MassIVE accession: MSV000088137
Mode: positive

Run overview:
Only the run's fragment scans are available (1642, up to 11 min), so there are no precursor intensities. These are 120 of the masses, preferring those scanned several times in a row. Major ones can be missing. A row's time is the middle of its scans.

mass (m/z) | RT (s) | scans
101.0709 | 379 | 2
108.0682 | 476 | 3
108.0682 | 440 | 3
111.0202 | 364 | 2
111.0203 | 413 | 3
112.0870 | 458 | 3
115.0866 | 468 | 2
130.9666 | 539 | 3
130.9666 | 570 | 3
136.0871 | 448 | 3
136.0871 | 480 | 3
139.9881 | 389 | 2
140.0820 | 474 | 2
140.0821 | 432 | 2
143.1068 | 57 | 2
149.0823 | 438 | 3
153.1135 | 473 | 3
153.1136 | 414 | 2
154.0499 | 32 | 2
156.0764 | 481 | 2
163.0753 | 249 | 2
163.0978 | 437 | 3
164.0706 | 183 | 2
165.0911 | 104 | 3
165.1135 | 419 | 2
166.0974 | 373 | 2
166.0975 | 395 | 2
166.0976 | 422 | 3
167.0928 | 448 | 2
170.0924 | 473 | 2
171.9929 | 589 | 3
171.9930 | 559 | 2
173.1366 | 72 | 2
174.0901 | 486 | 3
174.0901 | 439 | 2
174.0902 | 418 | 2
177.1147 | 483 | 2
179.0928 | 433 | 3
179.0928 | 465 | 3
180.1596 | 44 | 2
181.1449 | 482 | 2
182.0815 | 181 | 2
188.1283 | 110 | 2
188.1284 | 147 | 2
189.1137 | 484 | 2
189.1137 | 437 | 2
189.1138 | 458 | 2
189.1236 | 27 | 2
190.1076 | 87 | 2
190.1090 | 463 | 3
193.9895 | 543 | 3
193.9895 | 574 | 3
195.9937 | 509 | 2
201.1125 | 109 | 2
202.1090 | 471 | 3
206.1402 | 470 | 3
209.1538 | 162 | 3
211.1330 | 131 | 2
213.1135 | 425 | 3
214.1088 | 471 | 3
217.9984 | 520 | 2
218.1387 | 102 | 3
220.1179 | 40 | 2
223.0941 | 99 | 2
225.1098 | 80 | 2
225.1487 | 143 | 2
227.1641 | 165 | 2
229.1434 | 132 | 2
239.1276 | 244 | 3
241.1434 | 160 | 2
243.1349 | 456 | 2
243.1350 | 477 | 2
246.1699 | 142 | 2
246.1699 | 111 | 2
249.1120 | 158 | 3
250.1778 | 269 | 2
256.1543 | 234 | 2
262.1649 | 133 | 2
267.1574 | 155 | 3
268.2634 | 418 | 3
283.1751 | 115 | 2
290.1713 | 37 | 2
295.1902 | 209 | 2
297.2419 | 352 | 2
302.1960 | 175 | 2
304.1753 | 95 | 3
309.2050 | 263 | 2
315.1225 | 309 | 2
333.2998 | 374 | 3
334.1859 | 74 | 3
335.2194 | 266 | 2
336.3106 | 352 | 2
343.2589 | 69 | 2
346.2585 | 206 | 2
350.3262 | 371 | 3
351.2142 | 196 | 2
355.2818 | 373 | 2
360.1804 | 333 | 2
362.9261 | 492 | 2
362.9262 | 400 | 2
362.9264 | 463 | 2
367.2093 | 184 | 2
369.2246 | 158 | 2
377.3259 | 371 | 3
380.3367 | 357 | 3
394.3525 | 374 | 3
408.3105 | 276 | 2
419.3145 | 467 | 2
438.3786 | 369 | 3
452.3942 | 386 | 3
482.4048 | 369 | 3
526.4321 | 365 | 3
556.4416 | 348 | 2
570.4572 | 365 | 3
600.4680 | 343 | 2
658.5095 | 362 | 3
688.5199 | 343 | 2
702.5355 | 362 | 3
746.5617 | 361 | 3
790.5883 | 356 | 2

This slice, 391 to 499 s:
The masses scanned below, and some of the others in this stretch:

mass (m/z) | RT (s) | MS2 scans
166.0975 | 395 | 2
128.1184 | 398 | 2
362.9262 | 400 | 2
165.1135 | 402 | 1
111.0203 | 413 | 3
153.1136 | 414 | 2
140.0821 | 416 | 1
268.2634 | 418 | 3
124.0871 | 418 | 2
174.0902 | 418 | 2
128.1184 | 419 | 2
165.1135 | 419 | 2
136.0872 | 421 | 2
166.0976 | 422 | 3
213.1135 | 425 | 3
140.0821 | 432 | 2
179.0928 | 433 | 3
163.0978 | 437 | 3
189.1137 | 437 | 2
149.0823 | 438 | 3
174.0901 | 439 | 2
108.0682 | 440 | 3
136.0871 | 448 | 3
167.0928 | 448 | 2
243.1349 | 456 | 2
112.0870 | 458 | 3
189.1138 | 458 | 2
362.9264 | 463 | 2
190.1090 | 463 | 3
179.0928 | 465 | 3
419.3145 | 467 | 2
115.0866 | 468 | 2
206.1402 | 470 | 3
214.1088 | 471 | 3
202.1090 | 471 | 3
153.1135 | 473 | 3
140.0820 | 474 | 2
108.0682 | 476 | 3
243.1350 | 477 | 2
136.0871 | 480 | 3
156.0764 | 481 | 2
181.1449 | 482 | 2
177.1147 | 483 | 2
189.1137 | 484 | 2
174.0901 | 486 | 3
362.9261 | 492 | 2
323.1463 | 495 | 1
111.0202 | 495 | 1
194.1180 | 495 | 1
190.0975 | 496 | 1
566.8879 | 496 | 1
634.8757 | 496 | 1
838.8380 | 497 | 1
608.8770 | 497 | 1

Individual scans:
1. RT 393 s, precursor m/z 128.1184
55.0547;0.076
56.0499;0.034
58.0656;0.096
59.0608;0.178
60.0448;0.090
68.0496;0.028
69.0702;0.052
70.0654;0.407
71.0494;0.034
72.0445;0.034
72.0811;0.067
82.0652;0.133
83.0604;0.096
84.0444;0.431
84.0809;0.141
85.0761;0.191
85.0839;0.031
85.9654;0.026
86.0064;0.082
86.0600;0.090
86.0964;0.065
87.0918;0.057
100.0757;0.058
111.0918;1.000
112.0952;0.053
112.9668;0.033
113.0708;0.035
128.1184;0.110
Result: Composition C6H14N3+; not identified further. Confidence 1.00.
Annotated peaks: 55.0547: C4H7+ (C2H7N3 lost) | 58.0656: C3H8N+ (C3H6N2 lost) | 59.0608: C2H7N2+ (C4H7N lost) | 69.0702: C5H9+ (CH5N3 lost) | 70.0654: C4H8N+ (C2H6N2 lost) | 72.0811: C4H10N+ (C2H4N2 lost) | 82.0652: C5H8N+ (CH6N2 lost) | 83.0604: C4H7N2+ (C2H7N lost) | 84.0809: C5H10N+ (CH4N2 lost) | 85.0761: C4H9N2+ (C2H5N lost) | 86.0964: C5H12N+ (CH2N2 lost) | 87.0918: C4H11N2+ (C2H3N lost) | 111.0918: C6H11N2+ (NH3 lost) | 128.1184: precursor

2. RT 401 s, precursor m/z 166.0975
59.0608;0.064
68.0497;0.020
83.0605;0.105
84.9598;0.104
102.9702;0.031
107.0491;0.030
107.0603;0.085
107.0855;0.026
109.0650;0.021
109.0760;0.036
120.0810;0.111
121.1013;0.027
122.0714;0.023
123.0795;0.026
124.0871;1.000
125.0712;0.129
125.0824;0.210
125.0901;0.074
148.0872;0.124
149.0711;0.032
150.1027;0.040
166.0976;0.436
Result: Likely formula C8H11N3O ([M+H]+, ion C8H12N3O+). Confidence 0.88.
Annotated peaks: 59.0608: C2H7N2+ | 83.0605: C4H7N2+ (C4H5NO lost) | 107.0603: C6H7N2+ (C2H5NO lost) | 124.0871: C6H10N3+ (C2H2O lost) | 125.0712: C6H9N2O+ (C2H3N lost) | 148.0872: C8H10N3+ (H2O lost) | 166.0976: precursor
Ranked candidates for C8H11N3O [M+H]+: N-(2,5-dimethylpyrimidin-4-yl)acetamide, CC(=O)Nc1nc(C)ncc1C (in silico) (9%) | CC(=O)Nc1cnc(C)nc1C (in silico) (4%) | CC(=O)Nc1nc(C)cnc1C (in silico) (4%) | none of these (83%)

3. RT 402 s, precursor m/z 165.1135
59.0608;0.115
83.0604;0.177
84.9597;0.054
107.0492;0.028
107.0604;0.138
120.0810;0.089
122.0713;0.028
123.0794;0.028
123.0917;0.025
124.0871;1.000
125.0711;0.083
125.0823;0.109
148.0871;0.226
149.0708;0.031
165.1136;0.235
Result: Composition C8H13N4+; not identified further. Confidence 1.00.
Annotated peaks: 59.0608: C2H7N2+ | 83.0604: C4H7N2+ (C4H6N2 lost) | 107.0604: C6H7N2+ (C2H6N2 lost) | 124.0871: C6H10N3+ (C2H3N lost) | 125.0823: C5H9N4+ (C3H4 lost) | 148.0871: C8H10N3+ (NH3 lost) | 165.1136: precursor

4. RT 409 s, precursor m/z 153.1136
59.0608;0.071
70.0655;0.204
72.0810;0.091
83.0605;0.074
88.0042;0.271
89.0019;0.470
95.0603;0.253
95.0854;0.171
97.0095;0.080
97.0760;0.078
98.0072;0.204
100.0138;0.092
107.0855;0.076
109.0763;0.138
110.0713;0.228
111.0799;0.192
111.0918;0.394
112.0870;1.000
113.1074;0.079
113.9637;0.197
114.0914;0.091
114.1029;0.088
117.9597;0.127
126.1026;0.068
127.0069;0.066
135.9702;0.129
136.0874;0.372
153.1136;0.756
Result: Composition C7H13N4+; not identified further. Confidence 1.00.
Annotated peaks: 59.0608: C2H7N2+ (C5H6N2 lost) | 70.0655: C4H8N+ (C3H5N3 lost) | 72.0810: C4H10N+ (C3H3N3 lost) | 83.0605: C4H7N2+ (C3H6N2 lost) | 95.0603: C5H7N2+ (C2H6N2 lost) | 97.0760: C5H9N2+ (C2H4N2 lost) | 109.0763: C6H9N2+ (CH4N2 lost) | 110.0713: C5H8N3+ (C2H5N lost) | 111.0918: C6H11N2+ (CH2N2 lost) | 112.0870: C5H10N3+ (C2H3N lost) | 113.1074: C6H13N2+ (CN2 lost) | 114.1029: C5H12N3+ (C2HN lost) | 126.1026: C6H12N3+ (HCN lost) | 136.0874: C7H10N3+ (NH3 lost) | 153.1136: precursor

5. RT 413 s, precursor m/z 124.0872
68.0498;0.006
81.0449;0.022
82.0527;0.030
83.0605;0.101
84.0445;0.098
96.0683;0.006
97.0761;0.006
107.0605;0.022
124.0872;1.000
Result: Composition C6H10N3+; not identified further. Confidence 0.96.
Annotated peaks: 68.0498: C4H6N+ (C2H4N2 lost) | 81.0449: C4H5N2+ (C2H5N lost) | 83.0605: C4H7N2+ (C2H3N lost) | 97.0761: C5H9N2+ (HCN lost) | 107.0605: C6H7N2+ (NH3 lost) | 124.0872: precursor

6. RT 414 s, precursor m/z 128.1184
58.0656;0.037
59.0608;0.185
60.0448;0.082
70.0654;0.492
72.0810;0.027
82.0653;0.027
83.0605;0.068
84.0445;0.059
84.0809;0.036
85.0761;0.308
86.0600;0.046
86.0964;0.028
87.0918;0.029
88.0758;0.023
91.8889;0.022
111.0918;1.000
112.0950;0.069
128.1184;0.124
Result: Composition C6H14N3+; not identified further. Confidence 1.00.
Annotated peaks: 59.0608: C2H7N2+ (C4H7N lost) | 70.0654: C4H8N+ (C2H6N2 lost) | 83.0605: C4H7N2+ (C2H7N lost) | 85.0761: C4H9N2+ (C2H5N lost) | 111.0918: C6H11N2+ (NH3 lost) | 128.1184: precursor
Ranked candidates for C6H13N3 [M+H]+: 2-(2-methyl-4,5-dihydroimidazol-1-yl)ethanamine, CC1=NCCN1CCN (10%) | none of these (90%)

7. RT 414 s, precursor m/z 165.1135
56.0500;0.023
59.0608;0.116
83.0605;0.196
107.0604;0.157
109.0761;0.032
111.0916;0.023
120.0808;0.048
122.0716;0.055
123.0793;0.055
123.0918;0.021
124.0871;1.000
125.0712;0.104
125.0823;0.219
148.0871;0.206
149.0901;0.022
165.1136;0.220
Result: Composition C8H13N4+; not identified further. Confidence 1.00.
Annotated peaks: 59.0608: C2H7N2+ | 83.0605: C4H7N2+ (C4H6N2 lost) | 107.0604: C6H7N2+ (C2H6N2 lost) | 122.0716: C6H8N3+ (C2H5N lost) | 124.0871: C6H10N3+ (C2H3N lost) | 125.0823: C5H9N4+ (C3H4 lost) | 148.0871: C8H10N3+ (NH3 lost) | 165.1136: precursor

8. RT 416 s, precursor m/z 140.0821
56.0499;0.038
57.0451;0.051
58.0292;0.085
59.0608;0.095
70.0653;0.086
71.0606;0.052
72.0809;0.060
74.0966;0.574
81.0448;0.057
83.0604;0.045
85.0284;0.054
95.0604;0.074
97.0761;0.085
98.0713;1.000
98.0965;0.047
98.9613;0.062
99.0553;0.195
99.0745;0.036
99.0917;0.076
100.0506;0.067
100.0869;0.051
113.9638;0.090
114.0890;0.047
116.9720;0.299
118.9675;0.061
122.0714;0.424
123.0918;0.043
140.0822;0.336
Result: Likely formula C6H9N3O ([M+H]+, ion C6H10N3O+). Confidence 0.91.
Annotated peaks: 57.0451: C2H5N2+ (C4H5NO lost) | 58.0292: C2H4NO+ (C4H6N2 lost) | 59.0608: C2H7N2+ (C4H3NO lost) | 70.0653: C4H8N+ (C2H2N2O lost) | 71.0606: C3H7N2+ (C3H3NO lost) | 72.0809: C4H10N+ (C2N2O lost) | 81.0448: C4H5N2+ (C2H5NO lost) | 83.0604: C4H7N2+ (C2H3NO lost) | 95.0604: C5H7N2+ (CH3NO lost) | 97.0761: C5H9N2+ (HNCO lost) | 98.0713: C4H8N3+ (C2H2O lost) | 99.0553: C4H7N2O+ (C2H3N lost) | 100.0506: C3H6N3O+ (C3H4 lost) | 122.0714: C6H8N3+ (H2O lost) | 140.0822: precursor

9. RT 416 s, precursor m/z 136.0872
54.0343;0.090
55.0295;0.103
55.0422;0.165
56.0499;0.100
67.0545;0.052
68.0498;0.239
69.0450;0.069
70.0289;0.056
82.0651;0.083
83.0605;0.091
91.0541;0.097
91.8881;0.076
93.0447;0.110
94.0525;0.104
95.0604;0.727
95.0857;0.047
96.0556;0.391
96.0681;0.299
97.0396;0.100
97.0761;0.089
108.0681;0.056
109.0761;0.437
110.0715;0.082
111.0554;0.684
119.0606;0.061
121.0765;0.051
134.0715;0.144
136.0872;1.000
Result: Composition C7H10N3+; not identified further. Confidence 0.94.
Annotated peaks: 54.0343: C3H4N+ (C4H6N2 lost) | 55.0295: C2H3N2+ (C5H7N lost) | 56.0499: C3H6N+ (C4H4N2 lost) | 67.0545: C5H7+ (C2H3N3 lost) | 68.0498: C4H6N+ (C3H4N2 lost) | 69.0450: C3H5N2+ (C4H5N lost) | 82.0651: C5H8N+ (C2H2N2 lost) | 83.0605: C4H7N2+ (C3H3N lost) | 93.0447: C5H5N2+ (C2H5N lost) | 94.0525: C5H6N2+• | 95.0604: C5H7N2+ (C2H3N lost) | 96.0556: C4H6N3+ (C3H4 lost) | 97.0761: C5H9N2+ (C2HN lost) | 109.0761: C6H9N2+ (HCN lost) | 110.0715: C5H8N3+ (C2H2 lost) | 119.0606: C7H7N2+ (NH3 lost) | 136.0872: precursor

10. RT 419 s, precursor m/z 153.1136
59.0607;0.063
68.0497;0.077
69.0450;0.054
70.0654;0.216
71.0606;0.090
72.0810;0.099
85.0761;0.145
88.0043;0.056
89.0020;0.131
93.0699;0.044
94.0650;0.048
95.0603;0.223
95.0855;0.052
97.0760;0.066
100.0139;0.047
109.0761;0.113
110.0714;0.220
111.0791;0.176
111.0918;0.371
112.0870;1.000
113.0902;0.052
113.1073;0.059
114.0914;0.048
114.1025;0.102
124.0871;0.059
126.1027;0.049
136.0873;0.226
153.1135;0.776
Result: Composition C7H13N4+; not identified further. Confidence 1.00.
Annotated peaks: 59.0607: C2H7N2+ (C5H6N2 lost) | 68.0497: C4H6N+ (C3H7N3 lost) | 69.0450: C3H5N2+ (C4H8N2 lost) | 70.0654: C4H8N+ (C3H5N3 lost) | 71.0606: C3H7N2+ (C4H6N2 lost) | 72.0810: C4H10N+ (C3H3N3 lost) | 85.0761: C4H9N2+ (C3H4N2 lost) | 94.0650: C6H8N+ (CH5N3 lost) | 95.0603: C5H7N2+ (C2H6N2 lost) | 97.0760: C5H9N2+ (C2H4N2 lost) | 109.0761: C6H9N2+ (CH4N2 lost) | 110.0714: C5H8N3+ (C2H5N lost) | 111.0918: C6H11N2+ (CH2N2 lost) | 112.0870: C5H10N3+ (C2H3N lost) | 113.1073: C6H13N2+ (CN2 lost) | 114.1025: C5H12N3+ (C2HN lost) | 124.0871: C6H10N3+ (CH3N lost) | 126.1027: C6H12N3+ (HCN lost) | 136.0873: C7H10N3+ (NH3 lost) | 153.1135: precursor

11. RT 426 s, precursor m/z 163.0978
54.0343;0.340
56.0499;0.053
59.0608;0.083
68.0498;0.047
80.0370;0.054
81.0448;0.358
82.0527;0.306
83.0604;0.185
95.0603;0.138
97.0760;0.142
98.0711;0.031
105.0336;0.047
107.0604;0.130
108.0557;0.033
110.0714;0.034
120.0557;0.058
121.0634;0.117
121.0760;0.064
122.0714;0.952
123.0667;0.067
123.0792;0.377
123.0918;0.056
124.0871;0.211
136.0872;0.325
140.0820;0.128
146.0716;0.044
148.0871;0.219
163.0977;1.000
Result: Composition C8H11N4+; not identified further. Confidence 1.00.
Annotated peaks: 54.0343: C3H4N+ | 56.0499: C3H6N+ | 59.0608: C2H7N2+ | 68.0498: C4H6N+ (C4H5N3 lost) | 81.0448: C4H5N2+ (C4H6N2 lost) | 83.0604: C4H7N2+ (C4H4N2 lost) | 95.0603: C5H7N2+ (C3H4N2 lost) | 97.0760: C5H9N2+ (C3H2N2 lost) | 107.0604: C6H7N2+ (C2H4N2 lost) | 120.0557: C6H6N3+ (C2H5N lost) | 121.0634: C6H7N3+• | 121.0760: C7H9N2+ (CH2N2 lost) | 122.0714: C6H8N3+ (C2H3N lost) | 123.0667: C5H7N4+ (C3H4 lost) | 123.0792: C6H9N3+• | 123.0918: C7H11N2+ (CN2 lost) | 124.0871: C6H10N3+ (C2HN lost) | 136.0872: C7H10N3+ (HCN lost) | 146.0716: C8H8N3+ (NH3 lost) | 163.0977: precursor

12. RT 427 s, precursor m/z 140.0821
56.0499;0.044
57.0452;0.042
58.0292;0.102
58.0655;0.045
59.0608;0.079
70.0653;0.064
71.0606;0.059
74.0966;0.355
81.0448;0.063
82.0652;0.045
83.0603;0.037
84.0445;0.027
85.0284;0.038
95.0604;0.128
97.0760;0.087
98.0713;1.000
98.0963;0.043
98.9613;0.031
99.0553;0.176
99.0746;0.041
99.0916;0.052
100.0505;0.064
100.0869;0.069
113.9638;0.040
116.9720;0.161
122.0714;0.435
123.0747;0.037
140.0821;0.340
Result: Likely formula C6H9N3O ([M+H]+, ion C6H10N3O+). Confidence 0.91.
Annotated peaks: 56.0499: C3H6N+ (C3H4N2O lost) | 57.0452: C2H5N2+ (C4H5NO lost) | 58.0292: C2H4NO+ (C4H6N2 lost) | 58.0655: C3H8N+ (C3H2N2O lost) | 59.0608: C2H7N2+ (C4H3NO lost) | 70.0653: C4H8N+ (C2H2N2O lost) | 71.0606: C3H7N2+ (C3H3NO lost) | 81.0448: C4H5N2+ (C2H5NO lost) | 82.0652: C5H8N+ (CH2N2O lost) | 95.0604: C5H7N2+ (CH3NO lost) | 97.0760: C5H9N2+ (HNCO lost) | 98.0713: C4H8N3+ (C2H2O lost) | 99.0553: C4H7N2O+ (C2H3N lost) | 100.0505: C3H6N3O+ (C3H4 lost) | 122.0714: C6H8N3+ (H2O lost) | 140.0821: precursor

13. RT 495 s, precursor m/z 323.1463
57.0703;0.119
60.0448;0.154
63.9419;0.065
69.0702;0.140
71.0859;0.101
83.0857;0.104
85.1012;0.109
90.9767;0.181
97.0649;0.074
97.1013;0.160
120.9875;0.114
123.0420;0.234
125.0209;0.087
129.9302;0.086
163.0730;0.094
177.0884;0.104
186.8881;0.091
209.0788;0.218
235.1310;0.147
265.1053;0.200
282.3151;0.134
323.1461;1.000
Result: Tentative composition C15H24NaO6+. Confidence 0.64.
Annotated peaks: 57.0703: C4H9+ | 69.0702: C5H9+ | 71.0859: C5H11+ | 83.0857: C6H11+ | 85.1012: C6H13+ | 97.0649: C6H9O+ | 97.1013: C7H13+ | 123.0420: C5H8NaO2+ | 125.0209: C4H6NaO3+ | 163.0730: C8H12NaO2+ | 177.0884: C9H14NaO2+ | 209.0788: C9H14NaO4+ | 235.1310: C12H20NaO3+ (C3H4O3 lost) | 265.1053: C12H18NaO5+ (C3H6O lost) | 323.1461: precursor

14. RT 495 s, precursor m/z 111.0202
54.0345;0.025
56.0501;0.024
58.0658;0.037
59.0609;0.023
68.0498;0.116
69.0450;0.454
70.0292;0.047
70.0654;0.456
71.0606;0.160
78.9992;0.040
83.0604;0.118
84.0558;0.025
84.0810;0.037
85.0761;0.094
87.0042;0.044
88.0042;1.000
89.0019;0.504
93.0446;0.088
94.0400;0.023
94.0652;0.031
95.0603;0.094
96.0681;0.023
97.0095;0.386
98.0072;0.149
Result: Unknown.

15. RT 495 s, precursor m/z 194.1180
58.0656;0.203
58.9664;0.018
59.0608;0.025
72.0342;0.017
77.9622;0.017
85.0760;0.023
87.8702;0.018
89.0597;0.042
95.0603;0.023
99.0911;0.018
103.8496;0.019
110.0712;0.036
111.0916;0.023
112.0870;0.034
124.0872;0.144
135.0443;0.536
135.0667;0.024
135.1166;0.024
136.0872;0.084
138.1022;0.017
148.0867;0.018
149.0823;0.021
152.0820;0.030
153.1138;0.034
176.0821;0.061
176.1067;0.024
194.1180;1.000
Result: Tentative composition C11H16NO2+. Confidence 0.85.
Annotated peaks: 58.0656: C3H8N+ | 135.0443: C8H7O2+ (C3H9N lost) | 135.1166: C10H15+ (CHNO2 lost) | 176.1067: C11H14NO+ (H2O lost) | 194.1180: precursor
Ranked candidates for C11H16NO2 [M]+: (4-carboxyphenyl)methyl-trimethylazanium, C[N+](C)(C)Cc1ccc(C(=O)O)cc1 (26%) | (3-carboxyphenyl)methyl-trimethylazanium, C[N+](C)(C)Cc1cccc(C(=O)O)c1 (9%) | none of these (65%)

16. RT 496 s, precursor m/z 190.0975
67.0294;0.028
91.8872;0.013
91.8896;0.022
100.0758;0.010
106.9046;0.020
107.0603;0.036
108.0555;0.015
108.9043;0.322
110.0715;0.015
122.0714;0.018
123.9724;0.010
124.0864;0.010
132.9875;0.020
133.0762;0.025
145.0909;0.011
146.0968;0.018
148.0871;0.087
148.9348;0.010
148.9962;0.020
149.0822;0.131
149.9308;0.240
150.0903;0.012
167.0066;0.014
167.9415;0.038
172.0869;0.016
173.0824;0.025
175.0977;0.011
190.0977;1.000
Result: Reads as inorganic or metal-containing ion. This scan alone may not settle the call. Confidence 0.78.

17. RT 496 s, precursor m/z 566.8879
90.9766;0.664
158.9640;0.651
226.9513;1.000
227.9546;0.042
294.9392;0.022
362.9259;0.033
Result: Reads as salt cluster ion. Confidence 0.80.

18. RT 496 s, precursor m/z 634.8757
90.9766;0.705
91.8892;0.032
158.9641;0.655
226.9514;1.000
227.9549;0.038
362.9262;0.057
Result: Reads as salt cluster ion. Confidence 0.80.

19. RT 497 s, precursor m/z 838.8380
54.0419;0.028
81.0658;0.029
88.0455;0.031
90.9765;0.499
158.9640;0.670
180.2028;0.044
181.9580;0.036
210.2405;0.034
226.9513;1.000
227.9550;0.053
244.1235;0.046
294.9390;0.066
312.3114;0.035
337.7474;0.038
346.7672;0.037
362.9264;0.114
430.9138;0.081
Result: Reads as salt cluster ion. This scan alone may not settle the call. Confidence 0.77.

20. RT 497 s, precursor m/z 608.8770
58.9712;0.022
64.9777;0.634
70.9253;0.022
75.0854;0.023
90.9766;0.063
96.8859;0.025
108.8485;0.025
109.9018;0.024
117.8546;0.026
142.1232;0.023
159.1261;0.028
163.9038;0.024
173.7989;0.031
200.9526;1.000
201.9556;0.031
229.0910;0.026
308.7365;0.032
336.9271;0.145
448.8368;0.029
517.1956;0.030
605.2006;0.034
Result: Reads as inorganic or metal-containing ion. Confidence 0.80.

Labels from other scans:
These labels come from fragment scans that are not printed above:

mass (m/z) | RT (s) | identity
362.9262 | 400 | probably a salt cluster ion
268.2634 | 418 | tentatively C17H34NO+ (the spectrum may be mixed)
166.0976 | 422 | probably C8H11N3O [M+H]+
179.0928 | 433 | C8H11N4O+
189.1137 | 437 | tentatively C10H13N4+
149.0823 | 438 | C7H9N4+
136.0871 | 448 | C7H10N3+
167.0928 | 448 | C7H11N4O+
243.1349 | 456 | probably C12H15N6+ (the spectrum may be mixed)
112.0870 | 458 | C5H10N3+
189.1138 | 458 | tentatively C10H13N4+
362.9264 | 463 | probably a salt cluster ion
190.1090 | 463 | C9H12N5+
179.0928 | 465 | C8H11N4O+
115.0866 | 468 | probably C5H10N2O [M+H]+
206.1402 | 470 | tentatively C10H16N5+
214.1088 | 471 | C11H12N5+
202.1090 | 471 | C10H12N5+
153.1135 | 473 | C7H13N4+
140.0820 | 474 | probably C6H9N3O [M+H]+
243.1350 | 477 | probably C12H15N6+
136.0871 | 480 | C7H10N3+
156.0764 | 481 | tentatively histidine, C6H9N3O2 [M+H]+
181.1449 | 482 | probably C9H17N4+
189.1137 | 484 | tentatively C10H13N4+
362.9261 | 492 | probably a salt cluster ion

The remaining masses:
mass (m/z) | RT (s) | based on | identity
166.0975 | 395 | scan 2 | probably C8H11N3O [M+H]+
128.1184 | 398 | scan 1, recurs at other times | C6H14N3+ (perhaps background, or a peak's tail)
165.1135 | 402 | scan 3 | C8H13N4+
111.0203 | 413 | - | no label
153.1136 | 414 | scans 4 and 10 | C7H13N4+
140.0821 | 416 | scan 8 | probably C6H9N3O [M+H]+
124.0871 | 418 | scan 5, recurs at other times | C6H10N3+ (perhaps background, or a peak's tail)
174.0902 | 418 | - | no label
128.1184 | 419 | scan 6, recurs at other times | C6H14N3+ (perhaps background, or a peak's tail)
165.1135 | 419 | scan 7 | C8H13N4+
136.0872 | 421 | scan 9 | C7H10N3+
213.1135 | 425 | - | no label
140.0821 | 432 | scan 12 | probably C6H9N3O [M+H]+
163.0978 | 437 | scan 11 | C8H11N4+
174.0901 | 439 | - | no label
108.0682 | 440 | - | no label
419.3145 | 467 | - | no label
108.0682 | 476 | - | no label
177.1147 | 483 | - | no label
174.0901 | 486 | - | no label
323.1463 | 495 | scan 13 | tentatively C15H24NaO6+
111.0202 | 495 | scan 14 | no label
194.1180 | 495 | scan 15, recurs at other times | tentatively C11H16NO2+ (perhaps background, or a peak's tail)
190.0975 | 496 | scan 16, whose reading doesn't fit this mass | no label
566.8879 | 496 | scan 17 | probably a salt cluster ion
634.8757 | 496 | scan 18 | probably a salt cluster ion
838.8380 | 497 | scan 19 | probably a salt cluster ion
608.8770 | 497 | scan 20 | probably an inorganic or metal-containing ion